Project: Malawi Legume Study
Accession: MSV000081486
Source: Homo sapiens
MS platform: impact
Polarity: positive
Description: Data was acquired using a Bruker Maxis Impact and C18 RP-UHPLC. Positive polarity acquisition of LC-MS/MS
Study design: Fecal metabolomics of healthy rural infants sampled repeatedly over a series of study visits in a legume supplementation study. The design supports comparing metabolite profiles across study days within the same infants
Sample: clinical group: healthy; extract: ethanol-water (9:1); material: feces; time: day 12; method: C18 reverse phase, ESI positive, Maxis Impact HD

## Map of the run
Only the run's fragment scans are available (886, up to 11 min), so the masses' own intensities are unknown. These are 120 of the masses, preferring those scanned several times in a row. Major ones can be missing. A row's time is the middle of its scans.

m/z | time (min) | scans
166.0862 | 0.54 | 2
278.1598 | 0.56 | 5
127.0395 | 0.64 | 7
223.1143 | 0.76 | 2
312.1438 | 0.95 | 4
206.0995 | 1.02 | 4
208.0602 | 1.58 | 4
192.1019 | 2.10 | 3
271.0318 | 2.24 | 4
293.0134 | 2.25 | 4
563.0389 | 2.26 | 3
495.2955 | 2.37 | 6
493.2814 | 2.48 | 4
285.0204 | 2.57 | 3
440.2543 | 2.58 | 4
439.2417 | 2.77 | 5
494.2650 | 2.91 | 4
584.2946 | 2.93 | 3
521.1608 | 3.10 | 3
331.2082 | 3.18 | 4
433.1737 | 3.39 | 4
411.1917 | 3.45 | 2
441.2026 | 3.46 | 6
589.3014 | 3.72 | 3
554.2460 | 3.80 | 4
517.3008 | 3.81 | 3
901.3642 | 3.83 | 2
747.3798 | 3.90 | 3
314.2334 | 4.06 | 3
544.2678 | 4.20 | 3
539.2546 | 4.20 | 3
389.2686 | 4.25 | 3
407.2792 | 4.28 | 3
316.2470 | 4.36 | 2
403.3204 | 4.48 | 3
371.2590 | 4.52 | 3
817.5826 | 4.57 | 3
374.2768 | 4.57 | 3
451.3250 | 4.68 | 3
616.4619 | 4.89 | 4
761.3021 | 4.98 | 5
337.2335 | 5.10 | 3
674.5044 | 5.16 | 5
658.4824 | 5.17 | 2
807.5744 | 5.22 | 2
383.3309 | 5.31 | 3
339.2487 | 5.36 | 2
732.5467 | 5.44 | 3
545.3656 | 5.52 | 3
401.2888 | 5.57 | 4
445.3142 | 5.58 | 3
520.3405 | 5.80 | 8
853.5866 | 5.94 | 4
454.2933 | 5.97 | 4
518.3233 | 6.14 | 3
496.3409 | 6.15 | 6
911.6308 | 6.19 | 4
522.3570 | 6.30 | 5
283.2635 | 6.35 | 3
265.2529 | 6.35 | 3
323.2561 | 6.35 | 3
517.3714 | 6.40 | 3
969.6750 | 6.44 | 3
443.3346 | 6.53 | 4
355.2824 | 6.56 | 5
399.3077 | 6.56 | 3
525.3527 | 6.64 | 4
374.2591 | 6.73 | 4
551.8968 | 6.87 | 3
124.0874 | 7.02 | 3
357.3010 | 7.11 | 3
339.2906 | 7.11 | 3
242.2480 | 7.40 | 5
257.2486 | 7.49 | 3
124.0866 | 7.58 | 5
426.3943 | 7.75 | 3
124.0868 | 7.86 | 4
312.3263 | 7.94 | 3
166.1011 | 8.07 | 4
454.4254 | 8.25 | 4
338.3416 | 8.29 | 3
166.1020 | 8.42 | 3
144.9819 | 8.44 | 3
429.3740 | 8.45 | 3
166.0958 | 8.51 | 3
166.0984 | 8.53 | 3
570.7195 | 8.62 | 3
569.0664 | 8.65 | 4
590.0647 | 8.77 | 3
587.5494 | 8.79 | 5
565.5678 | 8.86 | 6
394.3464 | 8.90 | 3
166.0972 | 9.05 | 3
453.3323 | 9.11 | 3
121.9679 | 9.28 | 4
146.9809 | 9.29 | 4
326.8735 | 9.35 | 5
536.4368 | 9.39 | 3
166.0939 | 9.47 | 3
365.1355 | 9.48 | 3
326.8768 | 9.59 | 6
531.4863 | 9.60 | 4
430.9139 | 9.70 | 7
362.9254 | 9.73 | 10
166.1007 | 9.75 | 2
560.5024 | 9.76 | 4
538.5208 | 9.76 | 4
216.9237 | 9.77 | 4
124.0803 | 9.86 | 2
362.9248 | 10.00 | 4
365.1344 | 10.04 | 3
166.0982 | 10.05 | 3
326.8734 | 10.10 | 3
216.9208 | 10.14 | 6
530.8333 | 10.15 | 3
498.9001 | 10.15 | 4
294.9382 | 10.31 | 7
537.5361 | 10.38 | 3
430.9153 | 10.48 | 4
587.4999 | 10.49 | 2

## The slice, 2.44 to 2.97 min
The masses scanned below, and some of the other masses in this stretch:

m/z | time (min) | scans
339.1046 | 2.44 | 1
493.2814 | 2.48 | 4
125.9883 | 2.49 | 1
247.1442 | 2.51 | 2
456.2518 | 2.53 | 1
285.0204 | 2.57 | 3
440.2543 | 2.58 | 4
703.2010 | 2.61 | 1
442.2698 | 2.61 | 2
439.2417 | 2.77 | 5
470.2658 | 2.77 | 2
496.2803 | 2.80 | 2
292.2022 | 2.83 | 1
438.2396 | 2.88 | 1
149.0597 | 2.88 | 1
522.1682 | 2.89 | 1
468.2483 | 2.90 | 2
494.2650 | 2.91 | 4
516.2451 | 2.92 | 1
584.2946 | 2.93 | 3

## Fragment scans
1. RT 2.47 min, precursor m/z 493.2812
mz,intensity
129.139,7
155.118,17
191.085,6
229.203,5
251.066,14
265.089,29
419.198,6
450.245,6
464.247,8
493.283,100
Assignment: Tentatively O=C1C2c3cc(ccc3OC2c2ccc(O)cc2)C2CC(O)=NCCCN1CCCCNCCCN2 or a related isomer (C28H36N4O4, [M+H]+). A better scan would help confirm this.
Structure candidates for C28H36N4O4 [M+H]+, most likely first:
- O=C1C2c3cc(ccc3OC2c2ccc(O)cc2)C2CC(O)=NCCCN1CCCCNCCCN2, p=0.38
- O=C1CC2NCCCNCCCCN(CCCN1)C(=O)C1c3c(cccc32)OC1c1ccc(O)cc1, p=0.11
- O=C1CC2NCCCNCCCCN(CCCN1)C(=O)C=Cc1ccc(O)c(c1)Oc1ccc2cc1, p=0.05
- none of these, p=0.46
Annotated peaks:
- 493.283 = C28H37N4O4+ precursor
- 419.198 = C25H27N2O4+ (C3H10N2 lost)
- 229.203 = C11H25N4O+
- 191.085 = C15H11+
- 155.118 = C8H15N2O+
- 129.139 = C7H17N2+

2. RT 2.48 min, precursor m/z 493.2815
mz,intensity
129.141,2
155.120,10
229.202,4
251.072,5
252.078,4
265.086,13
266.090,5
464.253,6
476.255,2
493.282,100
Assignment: C28H37N4O4+; most likely C28H36N4O4 as [M+H]+. No structure assigned.
Structure candidates for C28H36N4O4 [M+H]+, most likely first:
- O=C1C2c3cc(ccc3OC2c2ccc(O)cc2)C2CC(O)=NCCCN1CCCCNCCCN2, p=0.27
- O=C1CC2NCCCNCCCCN(CCCN1)C(=O)C=Cc1ccc(O)c(c1)Oc1ccc2cc1, p=0.15
- O=C1CC2NCCCNCCCCN(CCCN1)C(=O)C1c3c(cccc32)OC1c1ccc(O)cc1, p=0.14
- none of these, p=0.44
Annotated peaks:
- 493.282 = C28H37N4O4+ precursor
- 476.255 = C28H34N3O4+ (NH3 lost)
- 464.253 = C27H34N3O4+ (CH3N lost)
- 265.086 = C17H13O3+
- 252.078 = C14H10N3O2+
- 251.072 = C16H11O3+
- 229.202 = C11H25N4O+

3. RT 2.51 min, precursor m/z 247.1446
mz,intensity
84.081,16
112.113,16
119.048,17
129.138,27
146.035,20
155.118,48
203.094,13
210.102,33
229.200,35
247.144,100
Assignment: Best ion formula, uncertain: C14H19N2O2+. A better scan would help confirm this.

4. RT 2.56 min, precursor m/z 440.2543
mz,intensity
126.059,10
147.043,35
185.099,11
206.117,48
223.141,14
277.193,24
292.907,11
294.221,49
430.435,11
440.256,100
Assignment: C25H34N3O4+; most likely C25H33N3O4 as [M+H]+. No structure assigned.

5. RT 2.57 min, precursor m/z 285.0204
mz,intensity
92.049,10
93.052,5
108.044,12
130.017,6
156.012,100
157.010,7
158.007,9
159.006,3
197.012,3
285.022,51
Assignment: [M+H]+ of C10H9ClN4O2S, probably Sulfachloropyridazine, Nc1ccc(S(=O)(=O)Nc2ccc(Cl)nn2)cc1. Likely class: Benzene and substituted derivatives.
Structure candidates for C10H9ClN4O2S [M+H]+, most likely first:
- Sulfachloropyridazine, Nc1ccc(S(=O)(=O)Nc2ccc(Cl)nn2)cc1, p=0.73
- Sulfaclozine, Nc1ccc(S(=O)(=O)Nc2cncc(Cl)n2)cc1, p=0.09
- none of these, p=0.18
Annotated peaks:
- 285.022 = C10H10ClN4O2S+ precursor
- 156.012 = C6H6NO2S+ (*S(=O)(=O)c1ccc(N)cc1)
- 130.017 = C4H5ClN3+ (*Nc1ccc(Cl)nn1)
- 108.044 = C6H6NO+
- 92.049 = C6H6N+ (*c1ccc(N)cc1)

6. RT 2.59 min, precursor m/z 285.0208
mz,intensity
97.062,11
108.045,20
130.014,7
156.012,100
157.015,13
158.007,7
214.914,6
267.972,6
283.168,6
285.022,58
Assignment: Tentatively Sulfaclozine, Nc1ccc(S(=O)(=O)Nc2cncc(Cl)n2)cc1 (C10H9ClN4O2S, [M+H]+).
Structure candidates for C10H9ClN4O2S [M+H]+, most likely first:
- Sulfaclozine, Nc1ccc(S(=O)(=O)Nc2cncc(Cl)n2)cc1, p=0.56
- Sulfachloropyridazine, Nc1ccc(S(=O)(=O)Nc2ccc(Cl)nn2)cc1, p=0.38
- none of these, p=0.06
Annotated peaks:
- 285.022 = C10H10ClN4O2S+ precursor
- 156.012 = C6H6NO2S+
- 108.045 = C6H6NO+

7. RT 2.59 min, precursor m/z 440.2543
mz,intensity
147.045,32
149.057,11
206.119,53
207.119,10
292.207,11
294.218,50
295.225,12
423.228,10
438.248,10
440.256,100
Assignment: C25H34N3O4+; most likely C25H33N3O4 as [M+H]+. No structure assigned.

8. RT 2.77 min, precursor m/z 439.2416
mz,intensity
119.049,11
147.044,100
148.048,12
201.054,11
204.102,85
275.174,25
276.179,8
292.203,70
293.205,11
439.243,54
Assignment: Tentatively Dicoumaroyl Spermidine, O=C(C=Cc1ccc(O)cc1)NCCCCNCCCNC(=O)C=Cc1ccc(O)cc1 or a related isomer (C25H31N3O4, [M+H]+). What was isolated is the M+1 isotope of that ion.

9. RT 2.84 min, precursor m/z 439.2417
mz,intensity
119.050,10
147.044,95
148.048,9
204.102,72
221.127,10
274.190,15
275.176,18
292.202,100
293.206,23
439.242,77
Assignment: [M+H]+ of C25H31N3O4; probably Dicoumaroyl Spermidine, O=C(C=Cc1ccc(O)cc1)NCCCCNCCCNC(=O)C=Cc1ccc(O)cc1 or a near isomer. What was isolated is the M+1 isotope of that ion.

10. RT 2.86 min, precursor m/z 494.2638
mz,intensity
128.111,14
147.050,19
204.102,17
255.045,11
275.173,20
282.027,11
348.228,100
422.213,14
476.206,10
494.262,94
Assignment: Best ion formula, uncertain: C28H36N3O5+. A better scan would help confirm this.
Annotated peaks:
- 494.262 = C28H36N3O5+ precursor
- 348.228 = C19H30N3O3+
- 204.102 = C12H14NO2+

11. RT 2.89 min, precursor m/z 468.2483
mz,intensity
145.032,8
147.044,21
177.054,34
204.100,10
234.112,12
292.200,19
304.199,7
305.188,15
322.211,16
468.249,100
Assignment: C26H34N3O5+; most likely C26H33N3O5 as [M+H]+. No structure assigned.
Structure candidates for C26H33N3O5 [M+H]+, most likely first:
- COc1cc(C=CC(=O)NCCCNCCCCNC(=O)C=Cc2ccc(O)cc2)ccc1O, p=0.09
- COc1cc(C=CC(=O)N(CCCN)CCCCNC(=O)C=Cc2ccc(O)cc2)ccc1O, p=0.09
- COc1cc(C=CC(=O)NCCCN(CCCCN)C(=O)C=Cc2ccc(O)cc2)ccc1O, p=0.06
- COc1cc(C=CC(=O)NCCCCN(CCCN)C(=O)C=Cc2ccc(O)cc2)ccc1O, p=0.05
- COc1cc(C=CC(=O)N(CCCCN)CCCNC(=O)C=Cc2ccc(O)cc2)ccc1O, p=0.05
- none of these, p=0.66
Annotated peaks:
- 468.249 = C26H34N3O5+ precursor
- 322.211 = C17H28N3O3+
- 305.188 = C17H25N2O3+
- 234.112 = C13H16NO3+
- 177.054 = C10H9O3+
- 147.044 = C9H7O2+

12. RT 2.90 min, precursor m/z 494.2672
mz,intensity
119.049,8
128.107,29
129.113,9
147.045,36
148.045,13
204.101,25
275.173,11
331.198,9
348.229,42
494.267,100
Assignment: Best ion formula, uncertain: C28H36N3O5+.
Annotated peaks:
- 494.267 = C28H36N3O5+ precursor
- 348.229 = C19H30N3O3+
- 204.101 = C12H14NO2+
- 147.045 = C9H7O2+
- 128.107 = C7H14NO+
- 119.049 = C8H7O+

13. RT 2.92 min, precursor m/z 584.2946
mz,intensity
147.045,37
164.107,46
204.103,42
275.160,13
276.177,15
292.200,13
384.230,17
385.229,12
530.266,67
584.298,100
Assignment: Losses from the precursor: 3 H2O to 530.266.

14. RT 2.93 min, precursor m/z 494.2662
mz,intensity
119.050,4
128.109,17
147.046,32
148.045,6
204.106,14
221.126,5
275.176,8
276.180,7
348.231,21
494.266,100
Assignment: Best ion formula, uncertain: C28H36N3O5+. A better scan would help confirm this.

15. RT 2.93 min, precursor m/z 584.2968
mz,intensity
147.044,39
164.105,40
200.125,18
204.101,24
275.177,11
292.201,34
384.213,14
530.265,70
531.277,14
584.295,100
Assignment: Best ion formula, uncertain: C31H42N3O8+.
Annotated peaks:
- 584.295 = C31H42N3O8+ precursor
- 530.265 = C31H36N3O5+ (3 H2O lost)
- 384.213 = C18H30N3O6+
- 292.201 = C16H26N3O2+
- 275.177 = C16H23N2O2+
- 204.101 = C12H14NO2+
- 147.044 = C9H7O2+

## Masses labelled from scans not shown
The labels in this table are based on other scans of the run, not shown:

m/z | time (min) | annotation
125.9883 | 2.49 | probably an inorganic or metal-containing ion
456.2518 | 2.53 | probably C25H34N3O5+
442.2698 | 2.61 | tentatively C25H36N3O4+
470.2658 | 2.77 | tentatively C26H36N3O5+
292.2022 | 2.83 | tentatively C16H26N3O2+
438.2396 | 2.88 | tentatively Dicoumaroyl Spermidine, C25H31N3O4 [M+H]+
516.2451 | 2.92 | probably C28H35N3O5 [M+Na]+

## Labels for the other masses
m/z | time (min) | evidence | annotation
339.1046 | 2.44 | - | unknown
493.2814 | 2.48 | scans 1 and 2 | tentatively O=C1C2c3cc(ccc3OC2c2ccc(O)cc2)C2CC(O)=NCCCN1CCCCNCCCN2 or an isomer, C28H36N4O4 [M+H]+
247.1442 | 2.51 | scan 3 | tentatively C14H19N2O2+
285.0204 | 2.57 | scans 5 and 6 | likely Sulfachloropyridazine, C10H9ClN4O2S [M+H]+, often an added standard
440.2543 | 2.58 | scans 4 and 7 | probably C25H33N3O4 [M+H]+
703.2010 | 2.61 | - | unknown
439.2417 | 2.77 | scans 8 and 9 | perhaps an isotope peak of C25H32N3O4+
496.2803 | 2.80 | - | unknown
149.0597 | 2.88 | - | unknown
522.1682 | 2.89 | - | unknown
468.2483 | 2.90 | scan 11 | probably C26H33N3O5 [M+H]+
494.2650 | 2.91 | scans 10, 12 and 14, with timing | probably [M+H]+ of the molecule that gives 516.2451 (C28H35N3O5)
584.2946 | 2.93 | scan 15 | tentatively C31H42N3O8+

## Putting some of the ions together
- At 2.92 min, 2 masses probably come from one molecule, C28H35N3O5: 516.2451 [M+Na]+ and 494.2650 [M+H]+.